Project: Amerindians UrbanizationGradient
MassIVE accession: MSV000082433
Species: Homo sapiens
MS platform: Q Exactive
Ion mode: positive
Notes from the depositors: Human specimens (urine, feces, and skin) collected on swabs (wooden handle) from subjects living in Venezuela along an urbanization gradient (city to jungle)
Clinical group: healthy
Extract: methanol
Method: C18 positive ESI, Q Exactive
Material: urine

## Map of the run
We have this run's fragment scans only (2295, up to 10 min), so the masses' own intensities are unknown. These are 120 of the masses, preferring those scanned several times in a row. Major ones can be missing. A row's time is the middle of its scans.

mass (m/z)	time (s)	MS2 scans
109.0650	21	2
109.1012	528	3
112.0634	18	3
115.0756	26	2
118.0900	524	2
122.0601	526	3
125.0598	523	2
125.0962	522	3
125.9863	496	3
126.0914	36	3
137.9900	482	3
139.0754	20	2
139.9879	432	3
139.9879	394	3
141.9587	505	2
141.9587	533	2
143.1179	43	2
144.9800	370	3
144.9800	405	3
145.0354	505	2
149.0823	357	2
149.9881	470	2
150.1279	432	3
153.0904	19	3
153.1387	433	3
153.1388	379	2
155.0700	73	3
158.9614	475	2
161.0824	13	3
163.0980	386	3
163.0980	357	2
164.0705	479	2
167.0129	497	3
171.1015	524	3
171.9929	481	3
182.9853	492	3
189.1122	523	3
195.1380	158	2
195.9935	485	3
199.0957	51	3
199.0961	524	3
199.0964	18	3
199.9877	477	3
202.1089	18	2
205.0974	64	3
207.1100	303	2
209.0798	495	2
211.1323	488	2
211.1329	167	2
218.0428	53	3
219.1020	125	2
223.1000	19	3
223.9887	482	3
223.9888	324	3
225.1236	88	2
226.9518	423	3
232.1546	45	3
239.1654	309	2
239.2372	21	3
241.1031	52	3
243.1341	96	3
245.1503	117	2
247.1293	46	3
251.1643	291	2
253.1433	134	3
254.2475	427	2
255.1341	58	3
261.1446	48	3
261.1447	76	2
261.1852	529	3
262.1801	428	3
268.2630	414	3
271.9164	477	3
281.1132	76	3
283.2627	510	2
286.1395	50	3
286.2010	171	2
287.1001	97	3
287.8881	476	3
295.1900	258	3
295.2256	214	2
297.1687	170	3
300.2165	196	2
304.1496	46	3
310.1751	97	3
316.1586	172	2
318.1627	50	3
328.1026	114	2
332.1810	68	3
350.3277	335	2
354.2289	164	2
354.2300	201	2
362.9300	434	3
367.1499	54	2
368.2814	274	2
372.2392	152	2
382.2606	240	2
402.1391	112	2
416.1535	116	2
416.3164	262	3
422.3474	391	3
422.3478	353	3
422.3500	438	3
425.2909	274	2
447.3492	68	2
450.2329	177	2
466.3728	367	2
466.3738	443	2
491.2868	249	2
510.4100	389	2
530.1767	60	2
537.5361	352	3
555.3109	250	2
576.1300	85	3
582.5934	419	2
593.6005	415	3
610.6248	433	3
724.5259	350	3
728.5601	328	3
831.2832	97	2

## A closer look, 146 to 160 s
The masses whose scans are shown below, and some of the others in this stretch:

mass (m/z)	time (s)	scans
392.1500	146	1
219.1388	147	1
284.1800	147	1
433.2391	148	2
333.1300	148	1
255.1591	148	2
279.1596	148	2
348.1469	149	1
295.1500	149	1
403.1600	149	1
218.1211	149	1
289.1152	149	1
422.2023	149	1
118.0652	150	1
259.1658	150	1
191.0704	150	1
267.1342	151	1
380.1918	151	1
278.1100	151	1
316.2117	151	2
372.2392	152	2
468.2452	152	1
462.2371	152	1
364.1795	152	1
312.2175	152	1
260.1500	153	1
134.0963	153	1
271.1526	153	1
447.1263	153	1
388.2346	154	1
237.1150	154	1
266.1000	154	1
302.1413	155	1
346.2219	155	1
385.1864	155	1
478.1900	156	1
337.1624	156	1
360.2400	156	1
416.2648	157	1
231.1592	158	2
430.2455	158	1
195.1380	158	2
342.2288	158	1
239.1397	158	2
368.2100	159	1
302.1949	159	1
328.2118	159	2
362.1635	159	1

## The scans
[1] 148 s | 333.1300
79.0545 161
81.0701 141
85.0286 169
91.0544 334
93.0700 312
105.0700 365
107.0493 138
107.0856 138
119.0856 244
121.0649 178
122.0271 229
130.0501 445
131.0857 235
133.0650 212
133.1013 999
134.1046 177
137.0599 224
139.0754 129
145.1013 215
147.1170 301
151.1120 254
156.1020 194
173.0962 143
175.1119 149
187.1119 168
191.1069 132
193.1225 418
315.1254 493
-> Ion formula probably C16H22NaO6+. This ion alone may not settle the call. Estimated probability 0.56.
Fragment ions: 79.0545 C6H7+; 81.0701 C6H9+; 85.0286 C4H5O2+; 91.0544 C7H7+; 93.0700 C7H9+; 105.0700 C8H9+; 107.0493 C7H7O+; 107.0856 C8H11+; 119.0856 C9H11+; 121.0649 C8H9O+; 131.0857 C10H11+; 133.0650 C9H9O+; 133.1013 C10H13+; 137.0599 C8H9O2+; 139.0754 C8H11O2+; 145.1013 C11H13+; 147.1170 C11H15+; 151.1120 C10H15O+; 173.0962 C12H13O+; 175.1119 C12H15O+; 187.1119 C13H15O+; 191.1069 C12H15O2+; 193.1225 C12H17O2+

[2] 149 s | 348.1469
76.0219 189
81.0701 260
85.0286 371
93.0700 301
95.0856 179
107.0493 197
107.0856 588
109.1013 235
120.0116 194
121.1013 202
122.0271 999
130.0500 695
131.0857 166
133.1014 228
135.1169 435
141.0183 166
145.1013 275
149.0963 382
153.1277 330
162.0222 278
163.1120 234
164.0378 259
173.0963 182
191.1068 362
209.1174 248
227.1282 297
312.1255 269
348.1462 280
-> Ion formula probably C15H26NO6S+. A better scan would help confirm this. Estimated probability 0.83.
Fragment ions: 76.0219 C2H6NS+; 81.0701 C6H9+; 85.0286 C4H5O2+; 93.0700 C7H9+; 95.0856 C7H11+; 107.0493 C7H7O+; 107.0856 C8H11+; 109.1013 C8H13+; 120.0116 C3H6NO2S+; 121.1013 C9H13+; 122.0271 C3H8NO2S+; 130.0500 C5H8NO3+; 131.0857 C10H11+; 133.1014 C10H13+; 135.1169 C10H15+; 141.0183 C6H5O4+; 145.1013 C11H13+; 149.0963 C10H13O+; 153.1277 C10H17O+; 162.0222 C5H8NO3S+; 163.1120 C11H15O+; 164.0378 C5H10NO3S+; 173.0963 C12H13O+; 191.1068 C12H15O2+; 209.1174 C12H17O3+; 227.1282 C12H19O4+; 312.1255 C15H22NO4S+; 348.1462 C15H26NO6S+ (precursor)

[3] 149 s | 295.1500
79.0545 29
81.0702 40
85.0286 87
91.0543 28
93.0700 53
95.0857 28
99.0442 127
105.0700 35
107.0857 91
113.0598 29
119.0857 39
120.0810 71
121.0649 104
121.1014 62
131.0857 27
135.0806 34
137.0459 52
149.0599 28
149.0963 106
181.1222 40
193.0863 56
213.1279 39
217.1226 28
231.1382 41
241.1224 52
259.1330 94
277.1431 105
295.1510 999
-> Small ions: 137.0459 C5H5N4O+, 131.0857 C10H11+, 121.1014 C9H13+, 119.0857 C9H11+, 113.0598 C6H9O2+, 107.0857 C8H11+, 105.0700 C8H9+, 99.0442 C5H7O2+, 95.0857 C7H11+, 93.0700 C7H9+, 91.0543 C7H7+, 85.0286 C4H5O2+, 81.0702 C6H9+, 79.0545 C6H7+. Possible markers: 91.0543 (benzyl or tropylium).

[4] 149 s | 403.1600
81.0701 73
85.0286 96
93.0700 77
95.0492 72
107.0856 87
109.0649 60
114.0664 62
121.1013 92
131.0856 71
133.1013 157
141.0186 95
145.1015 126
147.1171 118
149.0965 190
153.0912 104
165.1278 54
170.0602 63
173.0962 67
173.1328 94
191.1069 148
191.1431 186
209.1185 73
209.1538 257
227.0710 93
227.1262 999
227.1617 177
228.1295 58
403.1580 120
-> Ion formula probably C16H28NaO10+. Estimated probability 0.56.
Fragment ions: 81.0701 C6H9+; 85.0286 C4H5O2+; 93.0700 C7H9+; 95.0492 C6H7O+; 107.0856 C8H11+; 109.0649 C7H9O+; 121.1013 C9H13+; 131.0856 C10H11+; 133.1013 C10H13+; 141.0186 C6H5O4+; 145.1015 C11H13+; 147.1171 C11H15+; 149.0965 C10H13O+; 153.0912 C9H13O2+; 165.1278 C11H17O+; 173.0962 C12H13O+; 173.1328 C13H17+; 191.1069 C12H15O2+; 191.1431 C13H19O+; 209.1185 C12H17O3+; 209.1538 C13H21O2+; 227.1262 C10H20NaO4+; 227.1617 C11H24NaO3+; 403.1580 C16H28NaO10+ (precursor)

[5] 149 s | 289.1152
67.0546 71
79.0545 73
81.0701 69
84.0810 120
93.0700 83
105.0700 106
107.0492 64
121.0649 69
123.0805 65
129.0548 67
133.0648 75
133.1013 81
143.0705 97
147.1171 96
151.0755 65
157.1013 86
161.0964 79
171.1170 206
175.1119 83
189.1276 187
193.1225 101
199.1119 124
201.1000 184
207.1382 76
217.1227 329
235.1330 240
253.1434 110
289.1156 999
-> Ion formula probably C13H18N2NaO4+. This ion alone may not settle the call. Estimated probability 0.57.
Fragment ions: 67.0546 C5H7+; 79.0545 C6H7+; 81.0701 C6H9+; 84.0810 C5H10N+; 93.0700 C7H9+; 105.0700 C8H9+; 107.0492 C7H7O+; 121.0649 C8H9O+; 123.0805 C8H11O+; 129.0548 C6H9O3+; 133.0648 C9H9O+; 133.1013 C10H13+; 143.0705 C7H11O3+; 147.1171 C11H15+; 151.0755 C9H11O2+; 157.1013 C12H13+; 161.0964 C11H13O+; 175.1119 C12H15O+; 193.1225 C12H17O2+; 201.1000 C10H14N2NaO+; 289.1156 C13H18N2NaO4+ (precursor)

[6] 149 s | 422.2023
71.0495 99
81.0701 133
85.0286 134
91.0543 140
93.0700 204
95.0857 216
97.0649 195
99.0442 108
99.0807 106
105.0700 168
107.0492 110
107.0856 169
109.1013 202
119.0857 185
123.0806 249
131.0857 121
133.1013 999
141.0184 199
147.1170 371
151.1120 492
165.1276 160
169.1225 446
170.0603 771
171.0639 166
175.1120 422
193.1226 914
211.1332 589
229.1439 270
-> Ion formula probably C18H32NO10+. Estimated probability 0.59.
Fragment ions: 71.0495 C4H7O+; 81.0701 C6H9+; 85.0286 C4H5O2+; 91.0543 C7H7+; 93.0700 C7H9+; 95.0857 C7H11+; 97.0649 C6H9O+; 99.0442 C5H7O2+; 99.0807 C6H11O+; 105.0700 C8H9+; 107.0492 C7H7O+; 107.0856 C8H11+; 109.1013 C8H13+; 119.0857 C9H11+; 123.0806 C8H11O+; 131.0857 C10H11+; 133.1013 C10H13+; 141.0184 C6H5O4+; 147.1170 C11H15+; 151.1120 C10H15O+; 165.1276 C11H17O+; 169.1225 C10H17O2+; 170.0603 C11H8NO+; 175.1120 C12H15O+; 193.1226 C12H17O2+; 211.1332 C12H19O3+; 229.1439 C12H21O4+

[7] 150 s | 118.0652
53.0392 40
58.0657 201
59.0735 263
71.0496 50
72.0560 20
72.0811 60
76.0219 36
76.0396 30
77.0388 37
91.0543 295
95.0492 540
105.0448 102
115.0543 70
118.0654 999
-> The ion is C8H8N+.

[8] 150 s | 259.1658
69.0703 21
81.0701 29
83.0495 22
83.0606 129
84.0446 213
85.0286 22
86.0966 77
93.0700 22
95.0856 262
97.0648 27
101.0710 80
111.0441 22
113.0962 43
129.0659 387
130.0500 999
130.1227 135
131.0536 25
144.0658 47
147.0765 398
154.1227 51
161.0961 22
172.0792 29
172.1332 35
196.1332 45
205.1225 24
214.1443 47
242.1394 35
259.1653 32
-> Tentatively 4-methylhexanoylglutamine, CCC(C)CCC(=O)NC(CCC(N)=O)C(=O)O or a related isomer (C12H22N2O4, [M+H]+). Estimated probability 0.52. Class: Carboxylic acids and derivatives.
Fragment ions: 83.0606 C4H7N2+; 84.0446 C4H6NO+; 86.0966 C5H12N+; 95.0856 C7H11+; 101.0710 C4H9N2O+; 113.0962 C7H13O+; 129.0659 C5H9N2O2+; 130.0500 C5H8NO3+; 130.1227 C7H16NO+; 144.0658 C6H10NO3+; 147.0765 C5H11N2O3+; 154.1227 C9H16NO+; 196.1332 C11H18NO2+; 214.1443 C11H20NO3+; 259.1653 C12H23N2O4+ (precursor)

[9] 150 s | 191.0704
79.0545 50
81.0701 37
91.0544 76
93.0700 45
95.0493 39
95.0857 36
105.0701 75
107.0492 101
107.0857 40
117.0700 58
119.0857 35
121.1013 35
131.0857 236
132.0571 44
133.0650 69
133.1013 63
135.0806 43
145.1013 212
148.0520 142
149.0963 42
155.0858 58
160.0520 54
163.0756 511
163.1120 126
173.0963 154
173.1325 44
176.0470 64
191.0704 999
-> Tentatively 3,4-Dimethoxycinnamic acid, COc1ccc(C=CC(=O)O)cc1OC or a related isomer (C11H12O4, [M+H-H2O]+). Estimated probability 0.65.
Possible structures for C11H12O4 [M+H-H2O]+ (probability): 0.44 3,4-Dimethoxycinnamic acid, COc1ccc(C=CC(=O)O)cc1OC; 0.03 3,5-Dimethoxycinnamic acid, COc1cc(C=CC(=O)O)cc(OC)c1; 0.53 other
Fragment ions: 79.0545 C6H7+; 91.0544 C7H7+; 93.0700 C7H9+; 95.0493 C6H7O+; 105.0701 C8H9+; 107.0492 C7H7O+; 107.0857 C8H11+; 117.0700 C9H9+; 119.0857 C9H11+; 133.0650 C9H9O+; 135.0806 C9H11O+; 148.0520 C9H8O2+•; 160.0520 C10H8O2+•; 163.0756 C10H11O2+; 176.0470 C10H8O3+•; 191.0704 C11H11O3+ (precursor)

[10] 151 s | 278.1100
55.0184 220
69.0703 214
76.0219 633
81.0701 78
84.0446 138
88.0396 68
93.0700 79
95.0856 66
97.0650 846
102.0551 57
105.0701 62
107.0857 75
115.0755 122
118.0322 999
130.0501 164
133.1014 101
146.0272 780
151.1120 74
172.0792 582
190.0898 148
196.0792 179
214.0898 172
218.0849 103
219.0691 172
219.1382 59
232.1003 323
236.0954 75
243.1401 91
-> Small ions: 130.0501 C5H8NO3+, 115.0755 C6H11O2+, 102.0551 C4H8NO2+, 97.0650 C6H9O+, 95.0856 C7H11+, 93.0700 C7H9+, 88.0396 C3H6NO2+, 84.0446 C4H6NO+, 81.0701 C6H9+, 69.0703 C5H9+, 55.0184 C3H3O+.

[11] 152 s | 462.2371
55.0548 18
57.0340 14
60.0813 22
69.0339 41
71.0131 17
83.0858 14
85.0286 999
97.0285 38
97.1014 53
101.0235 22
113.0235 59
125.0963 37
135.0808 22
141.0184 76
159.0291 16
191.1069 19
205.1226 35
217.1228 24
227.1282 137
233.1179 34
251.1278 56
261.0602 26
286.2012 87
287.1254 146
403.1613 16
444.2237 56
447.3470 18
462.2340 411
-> Ranked ion formulas (unconfirmed): C27H32N3O4+, score 0.09. Small ions: 113.0235 C5H5O3+, 97.1014 C7H13+, 85.0286 C4H5O2+. Possible markers: 85.0286 (the acylcarnitine marker).

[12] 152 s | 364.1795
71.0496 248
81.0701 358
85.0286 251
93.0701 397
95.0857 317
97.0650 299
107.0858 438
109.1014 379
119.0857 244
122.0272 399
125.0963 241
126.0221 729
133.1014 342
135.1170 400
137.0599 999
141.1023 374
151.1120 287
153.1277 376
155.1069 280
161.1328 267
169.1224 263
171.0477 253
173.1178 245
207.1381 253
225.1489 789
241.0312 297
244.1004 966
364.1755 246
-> Likely formula C16H29NO6S ([M+H]+, ion C16H30NO6S+). A better scan would help confirm this. Estimated probability 0.84.
Fragment ions: 71.0496 C4H7O+; 81.0701 C6H9+; 85.0286 C4H5O2+; 93.0701 C7H9+; 95.0857 C7H11+; 97.0650 C6H9O+; 107.0858 C8H11+; 109.1014 C8H13+; 119.0857 C9H11+; 122.0272 C3H8NO2S+; 125.0963 C8H13O+; 126.0221 C2H8NO3S+; 133.1014 C10H13+; 135.1170 C10H15+; 137.0599 C8H9O2+; 151.1120 C10H15O+; 153.1277 C10H17O+; 155.1069 C9H15O2+; 161.1328 C12H17+; 169.1224 C10H17O2+; 171.0477 C8H11O2S+; 173.1178 C9H17O3+; 207.1381 C13H19O2+; 225.1489 C13H21O3+; 244.1004 C11H18NO3S+; 364.1755 C16H30NO6S+ (precursor)

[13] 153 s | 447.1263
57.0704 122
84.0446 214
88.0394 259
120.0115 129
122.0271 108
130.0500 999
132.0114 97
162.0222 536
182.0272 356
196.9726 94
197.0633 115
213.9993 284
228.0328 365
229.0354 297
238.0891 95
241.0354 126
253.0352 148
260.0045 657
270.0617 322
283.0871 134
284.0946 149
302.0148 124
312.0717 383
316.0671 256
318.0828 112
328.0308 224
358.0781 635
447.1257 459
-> Likely formula C18H26N2O7S2 ([M+H]+, ion C18H27N2O7S2+). Estimated probability 0.94.
Fragment ions: 57.0704 C4H9+; 84.0446 C4H6NO+; 88.0394 C3H6NO2+; 120.0115 C3H6NO2S+; 122.0271 C3H8NO2S+; 130.0500 C5H8NO3+; 132.0114 C4H6NO2S+; 162.0222 C5H8NO3S+; 182.0272 C8H8NO2S+; 196.9726 C8H5O2S2+; 197.0633 C10H13O2S+; 228.0328 C9H10NO4S+; 238.0891 C12H16NO2S+; 260.0045 C9H10NO4S2+; 283.0871 C13H17NO4S+•; 284.0946 C13H18NO4S+; 302.0148 C11H12NO5S2+; 312.0717 C14H18NO3S2+; 316.0671 C13H18NO4S2+; 318.0828 C13H20NO4S2+; 328.0308 C13H14NO5S2+; 358.0781 C15H20NO5S2+; 447.1257 C18H27N2O7S2+ (precursor)

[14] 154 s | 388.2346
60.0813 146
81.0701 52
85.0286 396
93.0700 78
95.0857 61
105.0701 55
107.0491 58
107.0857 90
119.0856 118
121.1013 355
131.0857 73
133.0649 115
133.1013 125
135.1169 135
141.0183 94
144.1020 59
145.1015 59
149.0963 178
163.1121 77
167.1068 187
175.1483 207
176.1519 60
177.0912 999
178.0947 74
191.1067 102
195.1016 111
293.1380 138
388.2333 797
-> Tentatively the lipid CAR 12:2;O3 (C19H33NO7, [M+H]+). Estimated probability 0.57.
Fragment ions: 60.0813 C3H10N+; 81.0701 C6H9+; 85.0286 C4H5O2+; 93.0700 C7H9+; 95.0857 C7H11+; 105.0701 C8H9+; 107.0491 C7H7O+; 107.0857 C8H11+; 119.0856 C9H11+; 121.1013 C9H13+; 131.0857 C10H11+; 133.0649 C9H9O+; 133.1013 C10H13+; 135.1169 C10H15+; 141.0183 C6H5O4+; 144.1020 C7H14NO2+; 145.1015 C11H13+; 149.0963 C10H13O+; 163.1121 C11H15O+; 167.1068 C10H15O2+; 175.1483 C13H19+; 177.0912 C11H13O2+; 191.1067 C12H15O2+; 195.1016 C11H15O3+; 293.1380 C16H21O5+; 388.2333 C19H34NO7+ (precursor)

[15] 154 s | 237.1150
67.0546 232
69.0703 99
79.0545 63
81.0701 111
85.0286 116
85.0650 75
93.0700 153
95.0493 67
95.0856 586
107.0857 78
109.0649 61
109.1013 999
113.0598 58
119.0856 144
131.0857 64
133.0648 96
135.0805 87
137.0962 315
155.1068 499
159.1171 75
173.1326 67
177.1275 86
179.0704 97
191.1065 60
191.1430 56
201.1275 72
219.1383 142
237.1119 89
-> Likely formula C10H20O4S ([M+H]+, ion C10H21O4S+). Estimated probability 0.90.
Possible structures for C10H20O4S [M+H]+ (probability): 0.07 C[S+]([O-])CCCCCCC(O)CC(=O)O (in silico); 0.04 C[S+]([O-])CCCCCC(O)CCC(=O)O (in silico); 0.89 other
Fragment ions: 67.0546 C5H7+; 69.0703 C5H9+; 79.0545 C6H7+; 81.0701 C6H9+; 85.0286 C4H5O2+; 85.0650 C5H9O+; 93.0700 C7H9+; 95.0493 C6H7O+; 95.0856 C7H11+; 107.0857 C8H11+; 109.0649 C7H9O+; 109.1013 C8H13+; 113.0598 C6H9O2+; 119.0856 C9H11+; 131.0857 C10H11+; 133.0648 C9H9O+; 135.0805 C9H11O+; 137.0962 C9H13O+; 155.1068 C9H15O2+

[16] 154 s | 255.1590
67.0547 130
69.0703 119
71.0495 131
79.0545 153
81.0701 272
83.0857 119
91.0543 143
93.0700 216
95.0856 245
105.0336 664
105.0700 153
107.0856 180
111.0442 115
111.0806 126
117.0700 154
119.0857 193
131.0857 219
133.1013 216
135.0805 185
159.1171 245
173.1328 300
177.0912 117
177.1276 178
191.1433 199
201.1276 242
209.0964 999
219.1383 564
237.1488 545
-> The ion is C14H23O4+. Estimated probability 1.00.
Fragment ions: 67.0547 C5H7+; 69.0703 C5H9+; 71.0495 C4H7O+; 79.0545 C6H7+; 81.0701 C6H9+; 83.0857 C6H11+; 91.0543 C7H7+; 93.0700 C7H9+; 95.0856 C7H11+; 105.0336 C7H5O+; 105.0700 C8H9+; 107.0856 C8H11+; 111.0442 C6H7O2+; 111.0806 C7H11O+; 117.0700 C9H9+; 119.0857 C9H11+; 131.0857 C10H11+; 133.1013 C10H13+; 135.0805 C9H11O+; 159.1171 C12H15+; 173.1328 C13H17+; 177.0912 C11H13O2+; 177.1276 C12H17O+; 191.1433 C13H19O+; 201.1276 C14H17O+; 219.1383 C14H19O2+; 237.1488 C14H21O3+

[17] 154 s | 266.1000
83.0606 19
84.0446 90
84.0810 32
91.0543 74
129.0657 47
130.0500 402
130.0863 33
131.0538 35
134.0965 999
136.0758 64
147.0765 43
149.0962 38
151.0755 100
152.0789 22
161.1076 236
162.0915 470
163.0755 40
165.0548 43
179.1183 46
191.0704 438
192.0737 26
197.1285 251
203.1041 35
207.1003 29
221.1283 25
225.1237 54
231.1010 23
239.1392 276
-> Ion formula probably C11H17NNaO5+. This ion alone may not settle the call. Estimated probability 0.74.
Fragment ions: 84.0446 C4H6NO+; 91.0543 C7H7+; 130.0500 C5H8NO3+; 134.0965 C9H12N+; 136.0758 C8H10NO+; 151.0755 C9H11O2+; 162.0915 C10H12NO+; 163.0755 C10H11O2+; 165.0548 C9H9O3+; 191.0704 C11H11O3+

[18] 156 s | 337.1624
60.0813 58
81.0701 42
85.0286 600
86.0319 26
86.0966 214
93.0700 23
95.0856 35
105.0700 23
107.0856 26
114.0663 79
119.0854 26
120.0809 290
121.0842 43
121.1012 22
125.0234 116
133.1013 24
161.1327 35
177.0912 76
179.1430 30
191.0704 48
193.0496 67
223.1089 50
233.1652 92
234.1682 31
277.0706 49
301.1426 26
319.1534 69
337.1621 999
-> Ranked ion formulas (unconfirmed): C14H21N6O4+, score 0.22. Mass differences fit H2O to 319.1534. Small ions: 161.1327 C12H17+, 125.0234 C6H5O3+, 120.0809 C8H10N+, 114.0663 C4H8N3O+, 95.0856 C7H11+, 86.0966 C5H12N+, 85.0286 C4H5O2+, 81.0701 C6H9+, 60.0813 C3H10N+. Possible markers: 120.0809 (phenylalanine immonium), 86.0966 (leucine or isoleucine immonium), 85.0286 (the acylcarnitine marker).

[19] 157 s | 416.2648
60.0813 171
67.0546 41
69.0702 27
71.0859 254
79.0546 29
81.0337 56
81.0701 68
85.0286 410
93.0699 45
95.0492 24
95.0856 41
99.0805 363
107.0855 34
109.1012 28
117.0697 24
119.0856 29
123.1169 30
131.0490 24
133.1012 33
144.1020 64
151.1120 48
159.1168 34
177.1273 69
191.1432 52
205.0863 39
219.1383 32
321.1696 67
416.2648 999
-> Tentatively the lipid CAR 14:2;O3 (C21H37NO7, [M+H]+). Estimated probability 0.55.
Fragment ions: 60.0813 C3H10N+; 67.0546 C5H7+; 69.0702 C5H9+; 71.0859 C5H11+; 79.0546 C6H7+; 81.0337 C5H5O+; 81.0701 C6H9+; 85.0286 C4H5O2+; 93.0699 C7H9+; 95.0492 C6H7O+; 95.0856 C7H11+; 99.0805 C6H11O+; 107.0855 C8H11+; 109.1012 C8H13+; 117.0697 C9H9+; 119.0856 C9H11+; 123.1169 C9H15+; 131.0490 C9H7O+; 133.1012 C10H13+; 144.1020 C7H14NO2+; 151.1120 C10H15O+; 159.1168 C12H15+; 177.1273 C12H17O+; 191.1432 C13H19O+; 205.0863 C12H13O3+; 219.1383 C14H19O2+; 321.1696 C18H25O5+; 416.2648 C21H38NO7+ (precursor)

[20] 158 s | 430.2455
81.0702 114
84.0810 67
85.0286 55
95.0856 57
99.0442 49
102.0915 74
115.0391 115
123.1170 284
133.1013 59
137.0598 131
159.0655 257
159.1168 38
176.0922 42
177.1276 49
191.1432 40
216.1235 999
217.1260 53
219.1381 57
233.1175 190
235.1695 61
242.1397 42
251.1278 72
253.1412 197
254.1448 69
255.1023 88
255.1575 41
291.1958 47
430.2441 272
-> Ion formula probably C21H36NO8+. A better scan would help confirm this. Estimated probability 0.74.
Possible structures for C21H35NO8 [M+H]+ (probability): 0.40 COC(=O)CCC(=O)OCCN1C(C)(C)CC(OC(=O)CCC(=O)OC)CC1(C)C; 0.60 other
Fragment ions: 81.0702 C6H9+; 84.0810 C5H10N+; 85.0286 C4H5O2+; 95.0856 C7H11+; 99.0442 C5H7O2+; 102.0915 C5H12NO+; 115.0391 C5H7O3+; 123.1170 C9H15+; 133.1013 C10H13+; 137.0598 C8H9O2+; 159.0655 C7H11O4+; 176.0922 C7H14NO4+; 177.1276 C12H17O+; 216.1235 C10H18NO4+; 219.1381 C14H19O2+; 233.1175 C14H17O3+; 235.1695 C15H23O2+; 242.1397 C12H20NO4+; 251.1278 C14H19O4+; 291.1958 C18H27O3+; 430.2441 C21H36NO8+ (precursor)

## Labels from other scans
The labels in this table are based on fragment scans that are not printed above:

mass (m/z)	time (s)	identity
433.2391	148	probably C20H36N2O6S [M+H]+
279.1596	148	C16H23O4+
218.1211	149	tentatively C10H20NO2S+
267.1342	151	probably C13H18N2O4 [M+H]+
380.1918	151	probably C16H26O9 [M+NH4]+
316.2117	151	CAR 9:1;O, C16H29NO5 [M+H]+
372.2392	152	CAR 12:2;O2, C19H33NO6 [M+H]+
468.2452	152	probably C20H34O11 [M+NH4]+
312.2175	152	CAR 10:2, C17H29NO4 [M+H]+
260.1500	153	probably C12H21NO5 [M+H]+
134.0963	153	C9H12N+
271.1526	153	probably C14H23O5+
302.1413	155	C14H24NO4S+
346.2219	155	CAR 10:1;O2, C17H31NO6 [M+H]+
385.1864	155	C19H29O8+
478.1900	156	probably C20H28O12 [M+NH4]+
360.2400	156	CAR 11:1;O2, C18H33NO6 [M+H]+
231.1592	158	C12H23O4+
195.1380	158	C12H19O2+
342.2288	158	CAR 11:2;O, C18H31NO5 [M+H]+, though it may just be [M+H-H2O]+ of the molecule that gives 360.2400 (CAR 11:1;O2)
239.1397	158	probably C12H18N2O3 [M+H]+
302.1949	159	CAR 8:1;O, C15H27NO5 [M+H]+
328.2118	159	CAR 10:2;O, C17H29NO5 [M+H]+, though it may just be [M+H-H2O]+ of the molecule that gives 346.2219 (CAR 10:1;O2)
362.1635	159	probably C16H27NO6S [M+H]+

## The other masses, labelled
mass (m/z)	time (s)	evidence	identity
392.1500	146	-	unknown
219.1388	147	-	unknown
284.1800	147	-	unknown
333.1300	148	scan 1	tentatively C16H22NaO6+
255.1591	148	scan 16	C14H23O4+
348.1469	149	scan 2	tentatively C15H26NO6S+
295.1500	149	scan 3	unknown
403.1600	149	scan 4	tentatively C16H28NaO10+
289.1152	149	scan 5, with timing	probably [M+Na]+ of the molecule that gives 267.1342 (C13H18N2O4)
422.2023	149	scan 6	tentatively C18H32NO10+
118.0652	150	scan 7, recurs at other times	probably C8H8N+ (perhaps background, or a peak's tail)
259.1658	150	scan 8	tentatively 4-methylhexanoylglutamine or an isomer, C12H22N2O4 [M+H]+
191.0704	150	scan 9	tentatively 3,4-Dimethoxycinnamic acid or an isomer, C11H12O4 [M+H-H2O]+
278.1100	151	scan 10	unknown
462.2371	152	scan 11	unknown
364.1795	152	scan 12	probably C16H29NO6S [M+H]+
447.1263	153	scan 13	probably C18H26N2O7S2 [M+H]+
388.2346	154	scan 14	tentatively CAR 12:2;O3, C19H33NO7 [M+H]+
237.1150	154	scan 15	probably C10H20O4S [M+H]+
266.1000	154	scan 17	tentatively C11H17NNaO5+
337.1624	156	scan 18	unknown
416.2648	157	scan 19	tentatively CAR 14:2;O3, C21H37NO7 [M+H]+
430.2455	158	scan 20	tentatively C21H36NO8+
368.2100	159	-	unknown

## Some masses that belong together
- At 151 s, 2 masses probably come from one molecule, C13H18N2O4: 267.1342 [M+H]+ and 289.1152 [M+Na]+.